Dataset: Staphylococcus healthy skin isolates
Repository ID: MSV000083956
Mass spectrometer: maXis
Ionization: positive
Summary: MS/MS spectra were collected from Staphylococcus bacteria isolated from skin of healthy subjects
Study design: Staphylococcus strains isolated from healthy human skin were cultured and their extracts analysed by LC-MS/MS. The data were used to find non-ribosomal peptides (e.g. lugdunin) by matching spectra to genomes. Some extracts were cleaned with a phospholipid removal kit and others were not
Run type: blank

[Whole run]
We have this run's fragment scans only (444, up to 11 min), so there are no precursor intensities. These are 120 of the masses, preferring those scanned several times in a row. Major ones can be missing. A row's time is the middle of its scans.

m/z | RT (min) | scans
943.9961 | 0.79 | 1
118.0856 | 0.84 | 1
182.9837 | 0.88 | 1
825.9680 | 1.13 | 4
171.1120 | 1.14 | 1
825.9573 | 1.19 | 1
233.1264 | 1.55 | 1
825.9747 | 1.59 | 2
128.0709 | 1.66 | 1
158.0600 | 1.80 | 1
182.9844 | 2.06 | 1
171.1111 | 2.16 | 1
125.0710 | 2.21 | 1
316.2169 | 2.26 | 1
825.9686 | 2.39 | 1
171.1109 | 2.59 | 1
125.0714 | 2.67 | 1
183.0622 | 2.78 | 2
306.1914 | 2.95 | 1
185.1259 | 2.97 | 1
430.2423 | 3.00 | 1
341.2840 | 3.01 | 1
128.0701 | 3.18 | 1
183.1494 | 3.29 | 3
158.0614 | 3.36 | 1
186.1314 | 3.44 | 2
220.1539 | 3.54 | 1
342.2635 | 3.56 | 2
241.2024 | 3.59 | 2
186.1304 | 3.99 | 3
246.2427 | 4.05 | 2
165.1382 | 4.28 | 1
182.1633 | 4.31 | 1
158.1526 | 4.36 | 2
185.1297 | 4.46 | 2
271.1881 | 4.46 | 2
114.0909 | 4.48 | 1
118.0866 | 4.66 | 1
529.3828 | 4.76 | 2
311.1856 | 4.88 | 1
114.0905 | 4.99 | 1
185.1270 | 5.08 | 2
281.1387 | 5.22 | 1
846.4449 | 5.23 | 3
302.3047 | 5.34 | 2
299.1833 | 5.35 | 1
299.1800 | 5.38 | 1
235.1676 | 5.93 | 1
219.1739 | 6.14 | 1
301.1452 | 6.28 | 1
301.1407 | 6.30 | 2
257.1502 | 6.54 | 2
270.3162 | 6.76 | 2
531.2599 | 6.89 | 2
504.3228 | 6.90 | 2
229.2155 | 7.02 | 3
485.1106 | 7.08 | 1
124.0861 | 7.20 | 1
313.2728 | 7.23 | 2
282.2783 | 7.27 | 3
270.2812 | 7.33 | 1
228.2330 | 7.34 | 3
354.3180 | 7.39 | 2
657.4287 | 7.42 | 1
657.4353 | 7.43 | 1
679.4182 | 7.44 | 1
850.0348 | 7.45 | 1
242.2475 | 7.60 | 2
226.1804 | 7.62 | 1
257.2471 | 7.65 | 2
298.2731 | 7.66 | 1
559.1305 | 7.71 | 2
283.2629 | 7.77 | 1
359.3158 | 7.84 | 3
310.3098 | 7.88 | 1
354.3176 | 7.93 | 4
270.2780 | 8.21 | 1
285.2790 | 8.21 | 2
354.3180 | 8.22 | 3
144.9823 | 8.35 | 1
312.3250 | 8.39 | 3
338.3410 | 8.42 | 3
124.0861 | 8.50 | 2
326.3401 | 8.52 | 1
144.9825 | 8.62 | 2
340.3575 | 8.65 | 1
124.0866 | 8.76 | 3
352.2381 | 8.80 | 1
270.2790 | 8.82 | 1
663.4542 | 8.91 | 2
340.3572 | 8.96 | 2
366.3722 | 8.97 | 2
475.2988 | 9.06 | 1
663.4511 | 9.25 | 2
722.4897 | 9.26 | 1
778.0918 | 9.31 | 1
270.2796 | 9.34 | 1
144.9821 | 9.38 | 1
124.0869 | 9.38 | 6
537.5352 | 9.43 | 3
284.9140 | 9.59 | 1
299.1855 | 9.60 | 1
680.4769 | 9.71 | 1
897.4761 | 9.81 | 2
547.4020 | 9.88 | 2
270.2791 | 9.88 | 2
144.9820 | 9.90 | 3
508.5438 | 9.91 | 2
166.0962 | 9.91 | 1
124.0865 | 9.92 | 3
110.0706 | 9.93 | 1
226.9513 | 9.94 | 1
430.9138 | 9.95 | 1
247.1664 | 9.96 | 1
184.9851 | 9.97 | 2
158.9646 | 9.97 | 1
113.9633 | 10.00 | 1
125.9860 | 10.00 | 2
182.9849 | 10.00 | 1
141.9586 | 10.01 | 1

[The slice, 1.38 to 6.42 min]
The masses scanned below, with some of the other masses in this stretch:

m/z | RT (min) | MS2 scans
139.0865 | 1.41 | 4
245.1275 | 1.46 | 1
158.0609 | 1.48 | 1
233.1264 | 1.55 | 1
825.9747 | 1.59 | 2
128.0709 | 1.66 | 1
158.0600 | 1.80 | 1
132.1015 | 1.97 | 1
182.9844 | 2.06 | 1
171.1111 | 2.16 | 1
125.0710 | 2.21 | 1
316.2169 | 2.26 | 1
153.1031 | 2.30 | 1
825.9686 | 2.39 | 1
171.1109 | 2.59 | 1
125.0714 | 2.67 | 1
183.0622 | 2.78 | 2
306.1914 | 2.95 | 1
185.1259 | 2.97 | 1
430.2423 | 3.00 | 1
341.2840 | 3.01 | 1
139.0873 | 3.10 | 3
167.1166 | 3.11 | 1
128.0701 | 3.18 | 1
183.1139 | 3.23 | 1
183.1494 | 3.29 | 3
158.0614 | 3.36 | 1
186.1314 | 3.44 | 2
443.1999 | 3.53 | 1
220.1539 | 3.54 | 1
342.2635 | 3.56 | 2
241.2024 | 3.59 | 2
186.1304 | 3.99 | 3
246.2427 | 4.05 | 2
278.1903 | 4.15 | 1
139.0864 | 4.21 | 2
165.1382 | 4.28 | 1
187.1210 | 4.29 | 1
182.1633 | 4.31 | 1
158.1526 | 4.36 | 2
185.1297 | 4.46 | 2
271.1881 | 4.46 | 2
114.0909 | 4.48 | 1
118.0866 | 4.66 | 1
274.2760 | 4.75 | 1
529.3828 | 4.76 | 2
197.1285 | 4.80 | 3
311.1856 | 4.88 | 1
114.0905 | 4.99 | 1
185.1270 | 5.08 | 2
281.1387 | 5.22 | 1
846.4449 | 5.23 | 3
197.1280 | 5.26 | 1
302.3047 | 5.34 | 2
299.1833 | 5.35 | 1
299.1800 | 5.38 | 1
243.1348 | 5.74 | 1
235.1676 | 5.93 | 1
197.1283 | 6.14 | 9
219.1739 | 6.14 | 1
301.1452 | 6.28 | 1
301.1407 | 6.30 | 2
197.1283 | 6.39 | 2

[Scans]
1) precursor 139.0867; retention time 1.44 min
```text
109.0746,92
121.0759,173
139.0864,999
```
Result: C7H11N2O+; most likely C7H10N2O as [M+H]+. No structure assigned. Estimated probability 0.95.

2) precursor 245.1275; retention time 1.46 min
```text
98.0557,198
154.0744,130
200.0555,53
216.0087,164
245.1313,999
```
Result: Best ion formula, uncertain: C14H17N2O2+.

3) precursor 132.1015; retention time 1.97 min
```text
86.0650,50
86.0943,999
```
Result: Ion formula C6H14NO2+; adduct and structure open. This scan alone may not settle the call.

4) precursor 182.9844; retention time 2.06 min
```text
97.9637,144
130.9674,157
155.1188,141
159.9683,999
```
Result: Likely inorganic or metal-containing ion. This scan alone may not settle the call. Estimated probability 0.78.

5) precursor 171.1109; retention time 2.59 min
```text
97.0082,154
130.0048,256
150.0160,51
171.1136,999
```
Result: Best ion formula, uncertain: C8H15N2O2+. Another ion of the same compound would help confirm this.

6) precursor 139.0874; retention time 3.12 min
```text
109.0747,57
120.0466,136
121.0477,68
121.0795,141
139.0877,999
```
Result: Ion formula C7H11N2O+; adduct and structure open. This scan alone may not settle the call.

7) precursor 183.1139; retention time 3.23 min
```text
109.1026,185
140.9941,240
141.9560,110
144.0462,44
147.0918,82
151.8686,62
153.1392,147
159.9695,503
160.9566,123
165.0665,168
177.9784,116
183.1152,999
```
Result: Losses from the precursor: 2 H2O to 147.0918. Low-mass fragments fit 109.1026 C8H13+.

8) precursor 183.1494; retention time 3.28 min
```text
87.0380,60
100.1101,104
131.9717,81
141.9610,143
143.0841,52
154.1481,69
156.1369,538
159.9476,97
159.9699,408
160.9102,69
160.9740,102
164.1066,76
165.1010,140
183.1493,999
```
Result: Best ion formula, uncertain: C10H19N2O+.

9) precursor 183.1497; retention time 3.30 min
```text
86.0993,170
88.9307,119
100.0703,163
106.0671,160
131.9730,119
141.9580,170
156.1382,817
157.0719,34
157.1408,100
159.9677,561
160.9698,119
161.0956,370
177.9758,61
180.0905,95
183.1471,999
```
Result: Ion formula C10H19N2O+; adduct and structure open. This scan alone may not settle the call.

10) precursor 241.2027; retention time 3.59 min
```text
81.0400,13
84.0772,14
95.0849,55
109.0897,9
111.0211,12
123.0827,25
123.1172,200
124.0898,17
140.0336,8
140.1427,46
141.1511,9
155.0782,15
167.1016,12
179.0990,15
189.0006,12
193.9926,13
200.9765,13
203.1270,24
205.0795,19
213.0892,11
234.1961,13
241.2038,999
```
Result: Low-mass fragments fit 140.1427 C9H18N+.

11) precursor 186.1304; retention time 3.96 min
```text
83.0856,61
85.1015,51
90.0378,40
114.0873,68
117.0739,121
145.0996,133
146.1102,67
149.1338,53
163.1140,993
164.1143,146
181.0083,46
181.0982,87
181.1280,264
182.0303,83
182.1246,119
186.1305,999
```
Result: Low-mass fragments fit 85.1015 C6H13+, 83.0856 C6H11+.

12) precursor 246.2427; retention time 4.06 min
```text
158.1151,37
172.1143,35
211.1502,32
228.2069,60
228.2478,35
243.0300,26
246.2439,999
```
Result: [M+NH4]+ of C14H28O2; a weak lead is Myristic acid, CCCCCCCCCCCCCC(=O)O or something close to it.

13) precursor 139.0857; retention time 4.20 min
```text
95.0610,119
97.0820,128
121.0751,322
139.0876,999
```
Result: Assigned product ions: 121.0751 C7H9N2+, 95.0610 C5H7N2+. C7H11N2O+; most likely C7H10N2O as [M+H]+. No structure assigned. Estimated probability 0.90.
Candidates for C7H10N2O [M+H]+, with the chance of each: 4-(2,3-dihydrofuran-2-yl)-2,3-dihydro-1H-pyrazole, C1=COC(C2=CNNC2)C1 37%; 3-(1H-imidazol-2-yl)but-2-en-1-ol, CC(=CCO)c1ncc[nH]1 6%; 2-methyl-6,7-dihydro-5H-pyrrolo[1,2-a]imidazol-6-ol, Cc1cn2c(n1)CC(O)C2 5%; something else 52%

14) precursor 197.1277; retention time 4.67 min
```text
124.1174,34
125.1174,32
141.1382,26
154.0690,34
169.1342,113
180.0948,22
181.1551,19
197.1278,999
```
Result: Fragments: 169.1342 C9H17N2O+, 141.1382 C8H17N2+. Best ion formula, uncertain: C10H17N2O2+.

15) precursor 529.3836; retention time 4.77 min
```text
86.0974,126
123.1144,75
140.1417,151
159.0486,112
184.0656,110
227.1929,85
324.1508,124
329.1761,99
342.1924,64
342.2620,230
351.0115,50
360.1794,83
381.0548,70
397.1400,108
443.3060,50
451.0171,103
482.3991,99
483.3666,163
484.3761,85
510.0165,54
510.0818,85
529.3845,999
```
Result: Low-mass fragments fit 140.1417 C9H18N+, 86.0974 C5H12N+. Commonly read as 86.0974 (leucine or isoleucine immonium), though other structures fit.

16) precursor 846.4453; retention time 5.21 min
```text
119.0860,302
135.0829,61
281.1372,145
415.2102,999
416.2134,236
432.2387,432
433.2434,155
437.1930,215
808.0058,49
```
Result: Best ion formula, uncertain: C48H64NO12+. Another ion of the same compound would help confirm this. Estimated probability 0.67.

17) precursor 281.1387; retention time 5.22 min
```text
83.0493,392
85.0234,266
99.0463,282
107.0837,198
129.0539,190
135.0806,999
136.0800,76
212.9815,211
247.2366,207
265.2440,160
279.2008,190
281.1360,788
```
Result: Ion formula C15H21O5+; adduct and structure open. This scan alone may not settle the call. Estimated probability 0.97.
Candidates for C15H22O6 [M+H-H2O]+, with the chance of each: Cc1ccc(C2OC(CO)C(O)C(C(O)CO)O2)cc1C 9%; Cc1ccc(C2OCC(O)C(C(O)C(O)CO)O2)cc1C 5%; something else 86%

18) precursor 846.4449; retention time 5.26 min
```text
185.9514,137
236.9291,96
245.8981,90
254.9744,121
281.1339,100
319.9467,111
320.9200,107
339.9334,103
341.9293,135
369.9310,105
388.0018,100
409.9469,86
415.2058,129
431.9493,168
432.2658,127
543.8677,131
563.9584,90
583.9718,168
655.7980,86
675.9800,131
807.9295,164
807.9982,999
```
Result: Best ion formula, uncertain: C48H64NO12+. Another ion of the same compound would help confirm this. Much of the strong signal is not assigned to this ion.

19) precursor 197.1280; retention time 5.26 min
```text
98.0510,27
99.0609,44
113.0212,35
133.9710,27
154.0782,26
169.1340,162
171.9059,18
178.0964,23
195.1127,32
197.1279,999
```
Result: Best ion formula, uncertain: C10H17N2O2+.

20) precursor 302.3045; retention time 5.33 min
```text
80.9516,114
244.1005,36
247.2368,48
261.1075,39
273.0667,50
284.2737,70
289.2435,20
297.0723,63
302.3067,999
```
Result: Best ion formula, uncertain: C18H40NO2+.

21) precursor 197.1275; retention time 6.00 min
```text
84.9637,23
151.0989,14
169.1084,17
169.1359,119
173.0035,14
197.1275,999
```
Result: Best ion formula, uncertain: C10H17N2O2+. This scan alone may not settle the call.

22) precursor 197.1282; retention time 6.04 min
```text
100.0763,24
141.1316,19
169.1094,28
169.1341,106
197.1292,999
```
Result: C10H17N2O2+; most likely C10H16N2O2 as [M+H]+. No structure assigned. Estimated probability 0.88.

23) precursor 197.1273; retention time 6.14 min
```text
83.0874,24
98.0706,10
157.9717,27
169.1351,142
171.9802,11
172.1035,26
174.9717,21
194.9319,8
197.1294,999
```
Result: C10H17N2O2+; most likely C10H16N2O2 as [M+H]+. No structure assigned. This scan alone may not settle the call. Estimated probability 0.71.

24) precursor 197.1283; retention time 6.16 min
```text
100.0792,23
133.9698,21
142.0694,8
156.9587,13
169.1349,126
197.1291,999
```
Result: Best ion formula, uncertain: C10H17N2O2+. Estimated probability 0.62.

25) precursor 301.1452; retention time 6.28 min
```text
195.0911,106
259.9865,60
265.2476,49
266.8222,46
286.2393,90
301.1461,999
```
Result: Tentatively N'-anilino-N-phenyliminobenzenecarboximidamide, c1ccc(N=NC(=NNc2ccccc2)c2ccccc2)cc1 (C19H16N4, [M+H]+).

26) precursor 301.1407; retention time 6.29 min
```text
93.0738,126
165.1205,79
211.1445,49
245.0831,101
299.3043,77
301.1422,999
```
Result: Best ion formula, uncertain: C16H22NaO4+. This scan alone may not settle the call.

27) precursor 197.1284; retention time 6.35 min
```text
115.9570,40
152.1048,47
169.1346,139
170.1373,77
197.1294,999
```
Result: Best ion formula, uncertain: C10H17N2O2+. This scan alone may not settle the call.

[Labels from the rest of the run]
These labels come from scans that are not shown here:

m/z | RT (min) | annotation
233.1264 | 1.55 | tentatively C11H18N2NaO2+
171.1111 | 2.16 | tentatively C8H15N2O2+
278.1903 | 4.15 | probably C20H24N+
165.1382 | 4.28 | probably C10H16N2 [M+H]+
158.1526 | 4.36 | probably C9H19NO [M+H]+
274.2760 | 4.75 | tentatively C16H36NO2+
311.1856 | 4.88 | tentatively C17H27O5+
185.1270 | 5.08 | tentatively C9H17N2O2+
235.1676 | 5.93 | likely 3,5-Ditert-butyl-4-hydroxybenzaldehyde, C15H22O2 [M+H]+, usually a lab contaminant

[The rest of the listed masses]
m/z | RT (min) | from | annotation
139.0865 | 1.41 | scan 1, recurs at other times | probably C7H10N2O [M+H]+ (perhaps background, or a peak's tail)
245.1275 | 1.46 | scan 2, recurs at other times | tentatively C14H17N2O2+ (perhaps background, or a peak's tail)
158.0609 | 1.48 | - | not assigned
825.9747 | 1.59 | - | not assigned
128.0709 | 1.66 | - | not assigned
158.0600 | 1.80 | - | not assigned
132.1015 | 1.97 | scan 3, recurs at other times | probably C6H14NO2+ (perhaps background, or a peak's tail)
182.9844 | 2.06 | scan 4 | probably an inorganic or metal-containing ion
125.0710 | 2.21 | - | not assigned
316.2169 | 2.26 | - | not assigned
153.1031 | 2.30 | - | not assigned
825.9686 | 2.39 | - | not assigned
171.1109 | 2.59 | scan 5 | tentatively C8H15N2O2+
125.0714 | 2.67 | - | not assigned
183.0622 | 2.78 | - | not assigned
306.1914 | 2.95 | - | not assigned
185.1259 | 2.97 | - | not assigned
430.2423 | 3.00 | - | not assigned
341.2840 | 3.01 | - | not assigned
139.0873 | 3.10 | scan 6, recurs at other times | probably C7H11N2O+ (perhaps background, or a peak's tail)
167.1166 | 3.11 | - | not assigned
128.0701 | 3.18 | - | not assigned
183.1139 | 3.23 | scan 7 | not assigned
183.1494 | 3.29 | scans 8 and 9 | tentatively C10H19N2O+
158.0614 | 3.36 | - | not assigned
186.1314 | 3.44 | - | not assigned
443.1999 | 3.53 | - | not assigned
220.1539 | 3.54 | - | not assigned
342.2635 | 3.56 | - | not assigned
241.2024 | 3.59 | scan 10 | not assigned
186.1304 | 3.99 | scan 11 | not assigned
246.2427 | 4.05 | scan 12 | tentatively Myristic acid or an isomer, C14H28O2 [M+NH4]+
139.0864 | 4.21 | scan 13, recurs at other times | probably C7H10N2O [M+H]+ (perhaps background, or a peak's tail)
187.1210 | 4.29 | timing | probably [M+Na]+ of the molecule that gives 165.1382 (C10H16N2)
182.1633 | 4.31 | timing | probably [M+NH4]+ of the molecule that gives 165.1382 (C10H16N2)
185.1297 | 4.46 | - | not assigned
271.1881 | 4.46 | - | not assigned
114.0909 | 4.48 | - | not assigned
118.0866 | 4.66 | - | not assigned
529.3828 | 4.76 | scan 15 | not assigned
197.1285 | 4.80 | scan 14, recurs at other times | tentatively C10H17N2O2+ (perhaps background, or a peak's tail)
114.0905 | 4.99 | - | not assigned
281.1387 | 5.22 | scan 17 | probably C15H21O5+
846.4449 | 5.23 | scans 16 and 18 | tentatively C48H64NO12+
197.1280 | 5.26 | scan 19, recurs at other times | tentatively C10H17N2O2+ (perhaps background, or a peak's tail)
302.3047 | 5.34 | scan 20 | tentatively C18H40NO2+
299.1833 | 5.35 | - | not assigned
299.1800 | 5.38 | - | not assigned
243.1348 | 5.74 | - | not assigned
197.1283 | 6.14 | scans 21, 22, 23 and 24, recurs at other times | probably C10H16N2O2 [M+H]+ (perhaps background, or a peak's tail)
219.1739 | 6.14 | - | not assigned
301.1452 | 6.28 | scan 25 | tentatively N'-anilino-N-phenyliminobenzenecarboximidamide, C19H16N4 [M+H]+
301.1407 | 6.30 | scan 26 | tentatively C16H22NaO4+
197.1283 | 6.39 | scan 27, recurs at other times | tentatively C10H17N2O2+ (perhaps background, or a peak's tail)

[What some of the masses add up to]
- At 4.28 min, 3 masses probably come from one molecule, C10H16N2: 165.1382 [M+H]+, 187.1210 [M+Na]+ and 182.1633 [M+NH4]+.